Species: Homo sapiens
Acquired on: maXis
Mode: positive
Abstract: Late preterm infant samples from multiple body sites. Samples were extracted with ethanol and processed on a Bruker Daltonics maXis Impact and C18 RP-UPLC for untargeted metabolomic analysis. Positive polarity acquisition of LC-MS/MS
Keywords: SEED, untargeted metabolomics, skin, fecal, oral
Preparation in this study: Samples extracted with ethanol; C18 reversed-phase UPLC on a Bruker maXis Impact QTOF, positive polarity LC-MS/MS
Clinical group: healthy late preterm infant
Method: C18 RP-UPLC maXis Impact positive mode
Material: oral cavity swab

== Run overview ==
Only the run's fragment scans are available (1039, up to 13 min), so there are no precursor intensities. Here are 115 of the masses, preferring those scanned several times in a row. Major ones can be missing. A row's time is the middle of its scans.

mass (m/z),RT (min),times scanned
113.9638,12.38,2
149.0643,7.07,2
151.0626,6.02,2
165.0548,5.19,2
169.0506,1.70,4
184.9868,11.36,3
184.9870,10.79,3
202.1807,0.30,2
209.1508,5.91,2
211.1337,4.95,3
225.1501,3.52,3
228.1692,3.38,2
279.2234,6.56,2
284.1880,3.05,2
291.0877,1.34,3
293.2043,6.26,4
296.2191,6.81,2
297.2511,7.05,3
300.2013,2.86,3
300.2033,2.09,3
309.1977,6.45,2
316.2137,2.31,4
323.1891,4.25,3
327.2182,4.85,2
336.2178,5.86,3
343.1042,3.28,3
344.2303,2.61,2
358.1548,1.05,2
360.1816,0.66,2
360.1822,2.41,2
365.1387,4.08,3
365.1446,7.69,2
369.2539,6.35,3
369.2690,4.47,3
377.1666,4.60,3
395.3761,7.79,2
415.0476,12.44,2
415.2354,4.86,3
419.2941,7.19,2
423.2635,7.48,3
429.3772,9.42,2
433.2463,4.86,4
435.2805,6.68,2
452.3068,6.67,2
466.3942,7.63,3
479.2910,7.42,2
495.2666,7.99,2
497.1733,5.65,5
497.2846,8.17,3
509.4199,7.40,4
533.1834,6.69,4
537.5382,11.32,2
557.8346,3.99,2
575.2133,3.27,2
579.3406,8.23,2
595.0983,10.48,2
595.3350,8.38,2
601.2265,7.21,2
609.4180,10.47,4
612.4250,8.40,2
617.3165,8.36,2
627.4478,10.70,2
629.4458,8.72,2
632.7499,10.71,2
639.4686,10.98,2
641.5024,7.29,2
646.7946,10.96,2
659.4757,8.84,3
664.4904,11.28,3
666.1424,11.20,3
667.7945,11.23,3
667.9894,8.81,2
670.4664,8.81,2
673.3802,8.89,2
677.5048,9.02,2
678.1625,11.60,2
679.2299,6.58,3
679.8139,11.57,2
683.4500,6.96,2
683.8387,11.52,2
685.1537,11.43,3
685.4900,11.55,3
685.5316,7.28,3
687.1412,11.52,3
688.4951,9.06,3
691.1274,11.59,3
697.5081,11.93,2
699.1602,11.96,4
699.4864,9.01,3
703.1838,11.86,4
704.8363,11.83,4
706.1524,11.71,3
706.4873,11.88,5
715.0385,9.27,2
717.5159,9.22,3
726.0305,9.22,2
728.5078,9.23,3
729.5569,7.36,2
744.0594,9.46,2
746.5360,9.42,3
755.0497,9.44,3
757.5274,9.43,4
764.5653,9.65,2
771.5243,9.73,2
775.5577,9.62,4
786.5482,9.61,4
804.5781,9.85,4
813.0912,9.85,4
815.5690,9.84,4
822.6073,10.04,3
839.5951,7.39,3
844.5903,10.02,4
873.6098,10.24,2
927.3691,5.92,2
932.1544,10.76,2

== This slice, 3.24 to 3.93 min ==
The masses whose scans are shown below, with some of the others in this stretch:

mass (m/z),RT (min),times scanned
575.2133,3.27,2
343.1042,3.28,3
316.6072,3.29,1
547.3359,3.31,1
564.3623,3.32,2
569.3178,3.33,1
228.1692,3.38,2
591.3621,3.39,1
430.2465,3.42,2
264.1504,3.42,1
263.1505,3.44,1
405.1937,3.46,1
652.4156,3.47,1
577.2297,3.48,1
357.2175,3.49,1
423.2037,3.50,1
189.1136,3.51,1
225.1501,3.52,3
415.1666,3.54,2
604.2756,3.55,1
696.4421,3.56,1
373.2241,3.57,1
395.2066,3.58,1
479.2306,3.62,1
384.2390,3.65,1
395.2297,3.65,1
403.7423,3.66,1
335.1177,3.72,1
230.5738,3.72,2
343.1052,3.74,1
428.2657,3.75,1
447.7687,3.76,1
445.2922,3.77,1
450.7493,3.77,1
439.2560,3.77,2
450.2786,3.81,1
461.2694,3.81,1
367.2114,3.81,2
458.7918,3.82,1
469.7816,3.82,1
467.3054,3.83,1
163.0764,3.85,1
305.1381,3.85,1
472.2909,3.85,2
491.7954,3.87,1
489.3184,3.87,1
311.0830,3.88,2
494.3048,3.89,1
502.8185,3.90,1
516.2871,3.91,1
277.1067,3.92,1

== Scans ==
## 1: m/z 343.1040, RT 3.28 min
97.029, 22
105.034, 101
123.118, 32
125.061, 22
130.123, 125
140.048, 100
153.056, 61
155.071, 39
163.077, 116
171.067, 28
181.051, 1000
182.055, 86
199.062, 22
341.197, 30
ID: Tentatively COc1cc(C(=O)OCC2OC(O)C(O)C(O)C2O)cc(OC)c1O or a related isomer (C15H20O10, [M+H-H2O]+). (p = 0.51).
Possible structures for C15H20O10 [M+H-H2O]+ (probability): COc1cc(C(=O)OCC2OC(O)C(O)C(O)C2O)cc(OC)c1O, p=0.30 | Benzoic acid + 1O, 2MeO, O-Hex, COc1cc(C(=O)OC2OC(CO)C(O)C(O)C2O)cc(OC)c1O, p=0.08 | COc1cc(C(=O)OC2C(O)OC(CO)C(O)C2O)cc(OC)c1O, p=0.05 | COc1cc(C(=O)OC2C(O)C(O)OC(CO)C2O)cc(OC)c1O (in silico), p=0.04 | other, p=0.53
Peaks: 105.034 C7H5O+ | 153.056 C8H9O3+ (C7H10O6 lost) | 163.077 C10H11O2+ (C5H8O7 lost) | 181.051 C9H9O4+ (C6H10O5 lost)

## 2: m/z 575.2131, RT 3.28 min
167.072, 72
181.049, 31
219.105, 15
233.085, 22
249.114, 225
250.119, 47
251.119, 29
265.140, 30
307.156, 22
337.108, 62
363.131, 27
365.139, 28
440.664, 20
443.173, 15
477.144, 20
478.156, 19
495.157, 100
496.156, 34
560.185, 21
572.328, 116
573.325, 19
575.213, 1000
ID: [M+Na]+ of C27H36O12; probably Lyoniside, COc1cc(C2c3c(cc(OC)c(O)c3OC)CC(CO)C2COC2OCC(O)C(O)C2O)cc(OC)c1O or a near isomer. (p = 0.77).
Possible structures for C27H36O12 [M+Na]+ (probability): Lyoniside, COc1cc(C2c3c(cc(OC)c(O)c3OC)CC(CO)C2COC2OCC(O)C(O)C2O)cc(OC)c1O, p=0.25 | COc1cc(C2c3c(cc(OC)c(OC4OCC(O)C(O)C4O)c3OC)CC(CO)C2CO)cc(OC)c1O, p=0.05 | other, p=0.70
Peaks: 167.072 C9H11O3+ | 219.105 C13H15O3+ | 249.114 C14H17O4+ | 265.140 C13H22NaO4+ | 337.108 C18H18NaO5+ | 365.139 C20H22NaO5+ | 495.157 C23H27O12+ (C4H9Na lost) | 575.213 C27H36NaO12+ precursor

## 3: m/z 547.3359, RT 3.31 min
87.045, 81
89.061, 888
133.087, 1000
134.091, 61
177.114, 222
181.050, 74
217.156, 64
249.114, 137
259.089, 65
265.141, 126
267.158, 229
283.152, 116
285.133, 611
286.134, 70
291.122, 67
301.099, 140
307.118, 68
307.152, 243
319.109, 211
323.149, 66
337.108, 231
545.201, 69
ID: Likely dodecaethylene glycol, OCCOCCOCCOCCOCCOCCOCCOCCOCCOCCOCCOCCO (C24H50O13, [M+H]+). (p = 0.71). Class: Organooxygen compounds. This scan alone may not settle the call.
Possible structures for C24H50O13 [M+H]+ (probability): dodecaethylene glycol, OCCOCCOCCOCCOCCOCCOCCOCCOCCOCCOCCOCCO, p=0.71 | other, p=0.29
Peaks: 87.045 C4H7O2+ | 89.061 C4H9O2+ | 133.087 C6H13O3+ | 177.114 C8H17O4+ | 181.050 C9H9O4+ | 249.114 C14H17O4+ | 267.158 C15H23O4+ | 283.152 C22H19+ | 285.133 C14H21O6+ | 291.122 C16H19O5+

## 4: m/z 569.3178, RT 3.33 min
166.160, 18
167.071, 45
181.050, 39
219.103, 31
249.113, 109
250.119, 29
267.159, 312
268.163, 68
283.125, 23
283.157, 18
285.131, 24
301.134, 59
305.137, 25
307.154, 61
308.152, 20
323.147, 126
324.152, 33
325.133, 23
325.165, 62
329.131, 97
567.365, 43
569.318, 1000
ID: Appears at about the same time as scan 3, and together they fit one molecule, C24H50O13, as [M+H]+ there and [M+Na]+ here. [M+Na]+ of C24H50O13; probably dodecaethylene glycol, OCCOCCOCCOCCOCCOCCOCCOCCOCCOCCOCCOCCO or a near isomer. This ion alone may not settle the call. (p = 0.71).
Peaks: 167.071 C9H11O3+ | 181.050 C9H9O4+ | 219.103 C13H15O3+ | 283.157 C15H23O5+ | 569.318 C24H50NaO13+ precursor

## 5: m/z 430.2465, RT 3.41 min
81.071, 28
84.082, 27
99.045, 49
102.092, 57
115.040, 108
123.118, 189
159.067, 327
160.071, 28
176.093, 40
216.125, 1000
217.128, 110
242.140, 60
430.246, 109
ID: Likely COC(=O)CCC(=O)OCCN1C(C)(C)CC(OC(=O)CCC(=O)OC)CC1(C)C (C21H35NO8, [M+H]+). (p = 0.78). Class: Carboxylic acids and derivatives.
Possible structures for C21H35NO8 [M+H]+ (probability): COC(=O)CCC(=O)OCCN1C(C)(C)CC(OC(=O)CCC(=O)OC)CC1(C)C, p=0.78 | other, p=0.22
Peaks: 99.045 C5H7O2+ | 102.092 C5H12NO+ | 115.040 C5H7O3+ | 123.118 C9H15+ | 159.067 C7H11O4+ | 216.125 C10H18NO4+ | 242.140 C12H20NO4+ (C9H16O4 lost) | 430.246 C21H36NO8+ precursor

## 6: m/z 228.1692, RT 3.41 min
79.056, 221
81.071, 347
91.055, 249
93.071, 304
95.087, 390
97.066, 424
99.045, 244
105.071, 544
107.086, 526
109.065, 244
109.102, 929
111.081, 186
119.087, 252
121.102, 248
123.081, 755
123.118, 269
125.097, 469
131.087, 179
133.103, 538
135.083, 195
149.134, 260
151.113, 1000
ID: Ion C13H23O3+, likely [M+H]+ of C13H22O3; structure open. The selected precursor is its M+1 isotope peak. (p = 0.74)

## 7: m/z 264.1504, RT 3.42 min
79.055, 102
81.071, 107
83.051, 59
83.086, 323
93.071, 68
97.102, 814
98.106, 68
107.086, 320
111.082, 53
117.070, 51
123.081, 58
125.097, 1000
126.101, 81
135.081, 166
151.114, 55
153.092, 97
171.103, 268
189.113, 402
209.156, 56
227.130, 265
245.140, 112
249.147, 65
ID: Tentatively the lipid MG 9:1;O2 (C12H22O6, [M+H]+). The selected precursor is its M+1 isotope peak. (p = 0.55)

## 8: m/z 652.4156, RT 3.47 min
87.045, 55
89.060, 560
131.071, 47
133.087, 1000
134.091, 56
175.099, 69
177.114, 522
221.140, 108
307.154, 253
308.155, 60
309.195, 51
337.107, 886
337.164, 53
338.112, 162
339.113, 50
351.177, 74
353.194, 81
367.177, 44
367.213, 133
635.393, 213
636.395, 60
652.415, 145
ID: [M+NH4]+ of C28H58O15; best candidate, uncertain: HO-PEG14-OH, OCCOCCOCCOCCOCCOCCOCCOCCOCCOCCOCCOCCOCCOCCO. This scan alone may not settle the call. (p = 0.60).
Possible structures for C28H58O15 [M+NH4]+ (probability): HO-PEG14-OH, OCCOCCOCCOCCOCCOCCOCCOCCOCCOCCOCCOCCOCCOCCO, p=0.60 | other, p=0.40
Peaks: 87.045 C4H7O2+ | 89.060 C4H9O2+ | 131.071 C6H11O3+ | 133.087 C6H13O3+ | 175.099 C8H15O4+ | 177.114 C8H17O4+ | 221.140 C10H21O5+ | 307.154 C17H23O5+ | 635.393 C28H59O15+ (NH3 lost) | 652.415 C28H62NO15+ precursor

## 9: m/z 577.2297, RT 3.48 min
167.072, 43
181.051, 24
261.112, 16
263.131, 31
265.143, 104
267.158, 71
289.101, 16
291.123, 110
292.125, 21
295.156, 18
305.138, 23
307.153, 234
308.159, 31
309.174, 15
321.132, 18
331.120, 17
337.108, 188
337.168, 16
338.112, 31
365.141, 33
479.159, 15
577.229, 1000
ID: Ion C27H38NaO12+, likely [M+Na]+ of C27H38O12; structure open. This ion alone may not settle the call. (p = 0.84).
Peaks: 167.072 C9H11O3+ | 181.051 C9H9O4+ | 263.131 C15H19O4+ | 309.174 C17H25O5+ | 337.108 C18H18NaO5+ | 577.229 C27H38NaO12+ precursor

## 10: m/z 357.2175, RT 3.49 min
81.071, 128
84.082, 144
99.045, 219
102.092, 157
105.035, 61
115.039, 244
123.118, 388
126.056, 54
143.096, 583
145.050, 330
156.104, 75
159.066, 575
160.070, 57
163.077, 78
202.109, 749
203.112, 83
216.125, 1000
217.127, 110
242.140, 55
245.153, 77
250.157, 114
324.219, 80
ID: Probably not a sample metabolite as such: magnesium adduct ion, MgC17H34N2O2Cl+. (p = 0.51)

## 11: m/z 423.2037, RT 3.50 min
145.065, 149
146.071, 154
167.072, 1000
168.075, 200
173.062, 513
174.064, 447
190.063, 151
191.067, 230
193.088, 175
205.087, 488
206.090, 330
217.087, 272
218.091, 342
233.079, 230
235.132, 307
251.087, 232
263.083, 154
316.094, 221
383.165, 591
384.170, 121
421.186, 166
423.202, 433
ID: Tentatively 5,5'-Dimethoxysecoisolariciresinol, COc1cc(CC(CO)C(CO)Cc2cc(OC)c(O)c(OC)c2)cc(OC)c1O or a related isomer (C22H30O8, [M+H]+).

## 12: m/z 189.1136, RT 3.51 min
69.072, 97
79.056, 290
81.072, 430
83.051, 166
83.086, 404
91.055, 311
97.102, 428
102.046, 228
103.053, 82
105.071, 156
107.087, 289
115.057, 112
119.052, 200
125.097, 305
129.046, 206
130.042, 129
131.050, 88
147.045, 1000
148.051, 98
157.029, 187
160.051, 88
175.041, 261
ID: Ion formula C9H17O4+; adduct and structure open. This scan alone may not settle the call. (p = 0.96).
Peaks: 69.072 C5H9+ (C4H8O4 lost) | 79.056 C6H7+ | 81.072 C6H9+ (C3H8O4 lost) | 83.051 C5H7O+ (C4H10O3 lost) | 83.086 C6H11+ (C3H6O4 lost) | 91.055 C7H7+ | 97.102 C7H13+ (C2H4O4 lost) | 103.053 C8H7+ | 105.071 C8H9+ | 107.087 C8H11+ | 125.097 C8H13O+ (CH2O2 + H2O lost)

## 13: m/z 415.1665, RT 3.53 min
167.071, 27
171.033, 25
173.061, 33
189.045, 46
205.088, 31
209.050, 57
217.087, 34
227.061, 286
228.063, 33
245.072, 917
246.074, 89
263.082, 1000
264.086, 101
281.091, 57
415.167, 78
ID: Tentative composition C30H23O2+. May be an in-source fragment. Much of the strong signal is not assigned to this ion.

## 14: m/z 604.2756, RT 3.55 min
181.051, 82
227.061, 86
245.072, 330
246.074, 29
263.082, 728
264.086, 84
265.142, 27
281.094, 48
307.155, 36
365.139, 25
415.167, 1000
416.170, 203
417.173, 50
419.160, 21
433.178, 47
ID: Ion C30H39N5NaO7+, likely [M+Na]+ of C30H39N5O7; structure open. This ion alone may not settle the call. (p = 0.80)

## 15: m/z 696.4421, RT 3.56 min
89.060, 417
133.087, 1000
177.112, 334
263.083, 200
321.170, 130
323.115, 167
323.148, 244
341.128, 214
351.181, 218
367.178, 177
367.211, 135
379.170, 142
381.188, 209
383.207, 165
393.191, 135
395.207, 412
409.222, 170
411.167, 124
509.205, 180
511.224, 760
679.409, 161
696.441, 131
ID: [M+NH4]+ of C30H62O16; probably HO-PEG15-OH, OCCOCCOCCOCCOCCOCCOCCOCCOCCOCCOCCOCCOCCOCCOCCO or a near isomer. (p = 0.76). Class: Organooxygen compounds.
Possible structures for C30H62O16 [M+NH4]+ (probability): HO-PEG15-OH, OCCOCCOCCOCCOCCOCCOCCOCCOCCOCCOCCOCCOCCOCCOCCO, p=0.41 | other, p=0.59
Peaks: 89.060 C4H9O2+ | 133.087 C6H13O3+ | 177.112 C8H17O4+ | 321.170 C18H25O5+ | 323.115 C16H19O7+ | 351.181 C19H27O6+ | 367.178 C19H27O7+ | 511.224 C18H39O16+ (C12H27N lost) | 679.409 C30H63O16+ (NH3 lost) | 696.441 C30H66NO16+ precursor

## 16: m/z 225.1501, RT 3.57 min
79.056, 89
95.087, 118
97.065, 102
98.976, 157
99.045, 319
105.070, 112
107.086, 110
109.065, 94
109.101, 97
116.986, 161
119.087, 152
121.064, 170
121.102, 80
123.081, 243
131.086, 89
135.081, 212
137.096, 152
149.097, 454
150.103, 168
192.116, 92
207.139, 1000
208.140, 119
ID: Ion C13H21O3+, likely [M+H]+ of C13H20O3; structure open. This scan alone may not settle the call. (p = 0.89).
Peaks: 79.056 C6H7+ (C7H14O3 lost) | 95.087 C7H11+ (C6H10O3 lost) | 97.065 C6H9O+ (C7H12O2 lost) | 99.045 C5H7O2+ (C8H14O lost) | 105.070 C8H9+ (C5H12O3 lost) | 107.086 C8H11+ (C5H10O3 lost) | 109.065 C7H9O+ (C6H12O2 lost) | 109.101 C8H13+ (C5H8O3 lost) | 119.087 C9H11+ (C4H10O3 lost) | 121.064 C8H9O+ (C5H12O2 lost) | 121.102 C9H13+ (C4H8O3 lost) | 123.081 C8H11O+ (C5H10O2 lost) | 131.086 C10H11+ | 135.081 C9H11O+ (C4H10O2 lost) | 137.096 C9H13O+ (C4H8O2 lost) | 149.097 C10H13O+ (C3H8O2 lost) | 207.139 C13H19O2+ (H2O lost)

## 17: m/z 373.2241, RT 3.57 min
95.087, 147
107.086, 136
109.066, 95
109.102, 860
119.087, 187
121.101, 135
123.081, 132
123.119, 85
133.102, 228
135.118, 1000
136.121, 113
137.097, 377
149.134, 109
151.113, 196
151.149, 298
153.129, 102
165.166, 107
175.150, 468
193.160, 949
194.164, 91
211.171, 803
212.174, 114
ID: Ion C19H33O7+, likely [M+H]+ of C19H32O7; structure open. (p = 0.97).
Possible structures for C19H32O7 [M+H]+ (probability): CC1=CC(=O)CC(C)(C)C1CCC(C)OC1OC(CO)C(O)C(O)C1O, p=0.12 | other, p=0.88
Peaks: 95.087 C7H11+ | 107.086 C8H11+ | 109.066 C7H9O+ | 109.102 C8H13+ | 119.087 C9H11+ | 121.101 C9H13+ | 123.081 C8H11O+ | 123.119 C9H15+ | 133.102 C10H13+ | 135.118 C10H15+ | 137.097 C9H13O+ | 149.134 C11H17+ | 151.113 C10H15O+ | 151.149 C11H19+ | 153.129 C10H17O+ | 165.166 C12H21+ | 175.150 C13H19+ (C6H14O7 lost) | 193.160 C13H21O+ (C6H12O6 lost) | 211.171 C13H23O2+ (C6H10O5 lost)

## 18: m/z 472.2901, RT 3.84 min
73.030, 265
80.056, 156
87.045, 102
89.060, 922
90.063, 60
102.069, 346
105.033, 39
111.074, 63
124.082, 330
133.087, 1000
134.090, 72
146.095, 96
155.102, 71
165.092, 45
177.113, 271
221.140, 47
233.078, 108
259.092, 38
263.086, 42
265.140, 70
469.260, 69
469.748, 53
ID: Tentative composition C24H42NO8+. This scan alone may not settle the call. (p = 0.75).
Peaks: 73.030 C3H5O2+ | 87.045 C4H7O2+ | 89.060 C4H9O2+ | 133.087 C6H13O3+ | 165.092 C10H13O2+ | 177.113 C8H17O4+ | 221.140 C10H21O5+

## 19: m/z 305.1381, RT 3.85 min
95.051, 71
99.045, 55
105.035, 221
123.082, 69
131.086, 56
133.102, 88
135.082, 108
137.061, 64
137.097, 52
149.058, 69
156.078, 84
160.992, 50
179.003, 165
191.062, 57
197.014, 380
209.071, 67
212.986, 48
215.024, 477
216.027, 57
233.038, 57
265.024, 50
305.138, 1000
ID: Tentative composition C15H22NaO5+. This scan alone may not settle the call.

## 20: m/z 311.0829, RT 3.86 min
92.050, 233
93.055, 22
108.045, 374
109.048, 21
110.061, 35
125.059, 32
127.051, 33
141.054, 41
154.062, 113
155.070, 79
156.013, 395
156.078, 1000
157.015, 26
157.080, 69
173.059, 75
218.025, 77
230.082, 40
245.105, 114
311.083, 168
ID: Likely Sulfadimethoxine, COc1cc(NS(=O)(=O)c2ccc(N)cc2)nc(OC)n1 (C12H14N4O4S, [M+H]+). (p = 0.79). Class: Benzene and substituted derivatives.
Possible structures for C12H14N4O4S [M+H]+ (probability): Sulfadimethoxine, COc1cc(NS(=O)(=O)c2ccc(N)cc2)nc(OC)n1, p=0.79 | sulphamoprine, COc1cc(OC)nc(NS(=O)(=O)c2ccc(N)cc2)n1, p=0.09 | Sulfadoxine, COc1ncnc(NS(=O)(=O)c2ccc(N)cc2)c1OC, p=0.05 | other, p=0.07
Peaks: 92.050 C6H6N+ | 108.045 C6H6NO+ | 154.062 C6H8N3O2+ (C6H7NO2S lost) | 156.013 C6H6NO2S+ (C6H9N3O2 lost) | 156.078 C6H10N3O2+ (C6H5NO2S lost) | 218.025 C6H8N3O4S+ (C6H7N lost) | 245.105 C12H13N4O2+ (H2O2S lost) | 311.083 C12H15N4O4S+ precursor

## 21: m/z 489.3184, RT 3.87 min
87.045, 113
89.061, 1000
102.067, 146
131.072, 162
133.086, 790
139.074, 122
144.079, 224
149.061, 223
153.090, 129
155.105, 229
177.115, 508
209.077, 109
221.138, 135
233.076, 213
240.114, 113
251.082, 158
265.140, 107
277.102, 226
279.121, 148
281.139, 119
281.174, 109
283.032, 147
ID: By mass alone: 89.061 C4H9O2+, 87.045 C4H7O2+.

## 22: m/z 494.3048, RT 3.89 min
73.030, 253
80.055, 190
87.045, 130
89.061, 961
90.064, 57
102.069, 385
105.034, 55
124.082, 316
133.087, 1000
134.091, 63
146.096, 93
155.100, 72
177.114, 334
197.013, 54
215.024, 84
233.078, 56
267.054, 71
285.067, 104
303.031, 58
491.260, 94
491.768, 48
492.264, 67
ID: By mass alone: 89.061 C4H9O2+, 87.045 C4H7O2+, 73.030 C3H5O2+.

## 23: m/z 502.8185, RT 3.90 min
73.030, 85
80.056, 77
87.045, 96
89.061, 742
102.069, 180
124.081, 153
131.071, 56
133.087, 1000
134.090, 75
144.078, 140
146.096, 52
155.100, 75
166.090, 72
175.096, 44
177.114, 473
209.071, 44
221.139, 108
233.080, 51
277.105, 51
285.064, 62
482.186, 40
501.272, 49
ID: By mass alone: 89.061 C4H9O2+, 87.045 C4H7O2+, 73.030 C3H5O2+.

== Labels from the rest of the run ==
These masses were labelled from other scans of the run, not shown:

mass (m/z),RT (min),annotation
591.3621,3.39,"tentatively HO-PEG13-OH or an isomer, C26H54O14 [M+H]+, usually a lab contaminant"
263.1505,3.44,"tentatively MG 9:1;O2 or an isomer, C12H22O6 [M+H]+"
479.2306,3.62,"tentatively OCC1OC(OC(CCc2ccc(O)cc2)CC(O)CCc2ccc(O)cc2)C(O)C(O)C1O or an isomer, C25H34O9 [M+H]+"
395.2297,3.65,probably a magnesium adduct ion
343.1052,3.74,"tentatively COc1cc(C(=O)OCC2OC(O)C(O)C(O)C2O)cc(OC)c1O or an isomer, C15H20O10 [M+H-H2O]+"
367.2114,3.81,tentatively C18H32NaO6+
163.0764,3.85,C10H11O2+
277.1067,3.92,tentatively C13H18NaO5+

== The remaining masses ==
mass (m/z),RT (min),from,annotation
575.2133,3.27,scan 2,"likely Lyoniside or an isomer, C27H36O12 [M+Na]+"
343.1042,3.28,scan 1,"tentatively COc1cc(C(=O)OCC2OC(O)C(O)C(O)C2O)cc(OC)c1O or an isomer, C15H20O10 [M+H-H2O]+"
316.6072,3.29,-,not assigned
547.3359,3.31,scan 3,"likely dodecaethylene glycol, C24H50O13 [M+H]+, usually a lab contaminant"
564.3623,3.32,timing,"probably [M+NH4]+ of the molecule that gives 547.3359 (likely dodecaethylene glycol), usually a lab contaminant"
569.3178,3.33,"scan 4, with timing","probably [M+Na]+ of the molecule that gives 547.3359 (likely dodecaethylene glycol), usually a lab contaminant"
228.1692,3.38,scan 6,perhaps an isotope peak of C13H23O3+
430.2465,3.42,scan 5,"likely COC(=O)CCC(=O)OCCN1C(C)(C)CC(OC(=O)CCC(=O)OC)CC1(C)C, C21H35NO8 [M+H]+, usually a lab contaminant"
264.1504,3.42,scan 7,perhaps an isotope peak of C12H23O6+
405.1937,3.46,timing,"probably [M+H-H2O]+ of the molecule that gives 423.2037 (tentatively 5,5'-Dimethoxysecoisolariciresinol or an isomer)"
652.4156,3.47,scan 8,"tentatively HO-PEG14-OH, C28H58O15 [M+NH4]+, usually a lab contaminant"
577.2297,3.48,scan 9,probably C27H38O12 [M+Na]+
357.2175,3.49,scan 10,probably a magnesium adduct ion
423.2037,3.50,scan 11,"tentatively 5,5'-Dimethoxysecoisolariciresinol or an isomer, C22H30O8 [M+H]+"
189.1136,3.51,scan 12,probably C9H17O4+
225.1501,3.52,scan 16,probably C13H20O3 [M+H]+
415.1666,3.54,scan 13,tentatively C30H23O2+ (the spectrum may be mixed)
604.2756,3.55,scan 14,probably C30H39N5O7 [M+Na]+
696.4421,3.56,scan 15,"likely HO-PEG15-OH or an isomer, C30H62O16 [M+NH4]+, usually a lab contaminant"
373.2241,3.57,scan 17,probably C19H32O7 [M+H]+
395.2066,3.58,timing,probably [M+Na]+ of the molecule that gives 373.2241 (C19H32O7)
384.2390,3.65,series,"probably a PEG-type polymer or detergent, one of a series with steps of C2H4O"
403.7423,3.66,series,"probably a PEG-type polymer or detergent, one of a series with steps of C2H4O"
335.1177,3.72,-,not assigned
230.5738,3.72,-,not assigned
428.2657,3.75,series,"probably a PEG-type polymer or detergent, one of a series with steps of C2H4O"
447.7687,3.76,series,"probably a PEG-type polymer or detergent, one of a series with steps of C2H4O"
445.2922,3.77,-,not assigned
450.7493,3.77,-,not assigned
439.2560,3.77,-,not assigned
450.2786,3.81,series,"probably a PEG-type polymer or detergent, one of a series with steps of C2H4O"
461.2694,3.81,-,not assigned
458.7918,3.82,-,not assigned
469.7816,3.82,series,"probably a PEG-type polymer or detergent, one of a series with steps of C2H4O"
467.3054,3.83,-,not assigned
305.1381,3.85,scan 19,tentatively C15H22NaO5+
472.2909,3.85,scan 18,"tentatively C24H42NO8+, in a PEG-type series, so probably a contaminant"
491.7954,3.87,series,"probably a PEG-type polymer or detergent, one of a series with steps of C2H4O"
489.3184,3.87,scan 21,not assigned
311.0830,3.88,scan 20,"likely Sulfadimethoxine, C12H14N4O4S [M+H]+, often an added standard"
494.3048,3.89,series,"probably a PEG-type polymer or detergent, one of a series with steps of C2H4O"
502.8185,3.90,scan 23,not assigned
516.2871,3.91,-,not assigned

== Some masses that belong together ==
- At 3.31 min, 3 masses probably come from one molecule, likely dodecaethylene glycol (C24H50O13), usually a lab contaminant: 547.3359 [M+H]+, 569.3178 [M+Na]+ and 564.3623 [M+NH4]+.
- At 3.50 min, 2 masses probably come from one molecule, tentatively 5,5'-Dimethoxysecoisolariciresinol or an isomer (C22H30O8): 423.2037 [M+H]+ and 405.1937 [M+H-H2O]+.
- At 3.57 min, 2 masses probably come from one molecule, C19H32O7: 373.2241 [M+H]+ and 395.2066 [M+Na]+.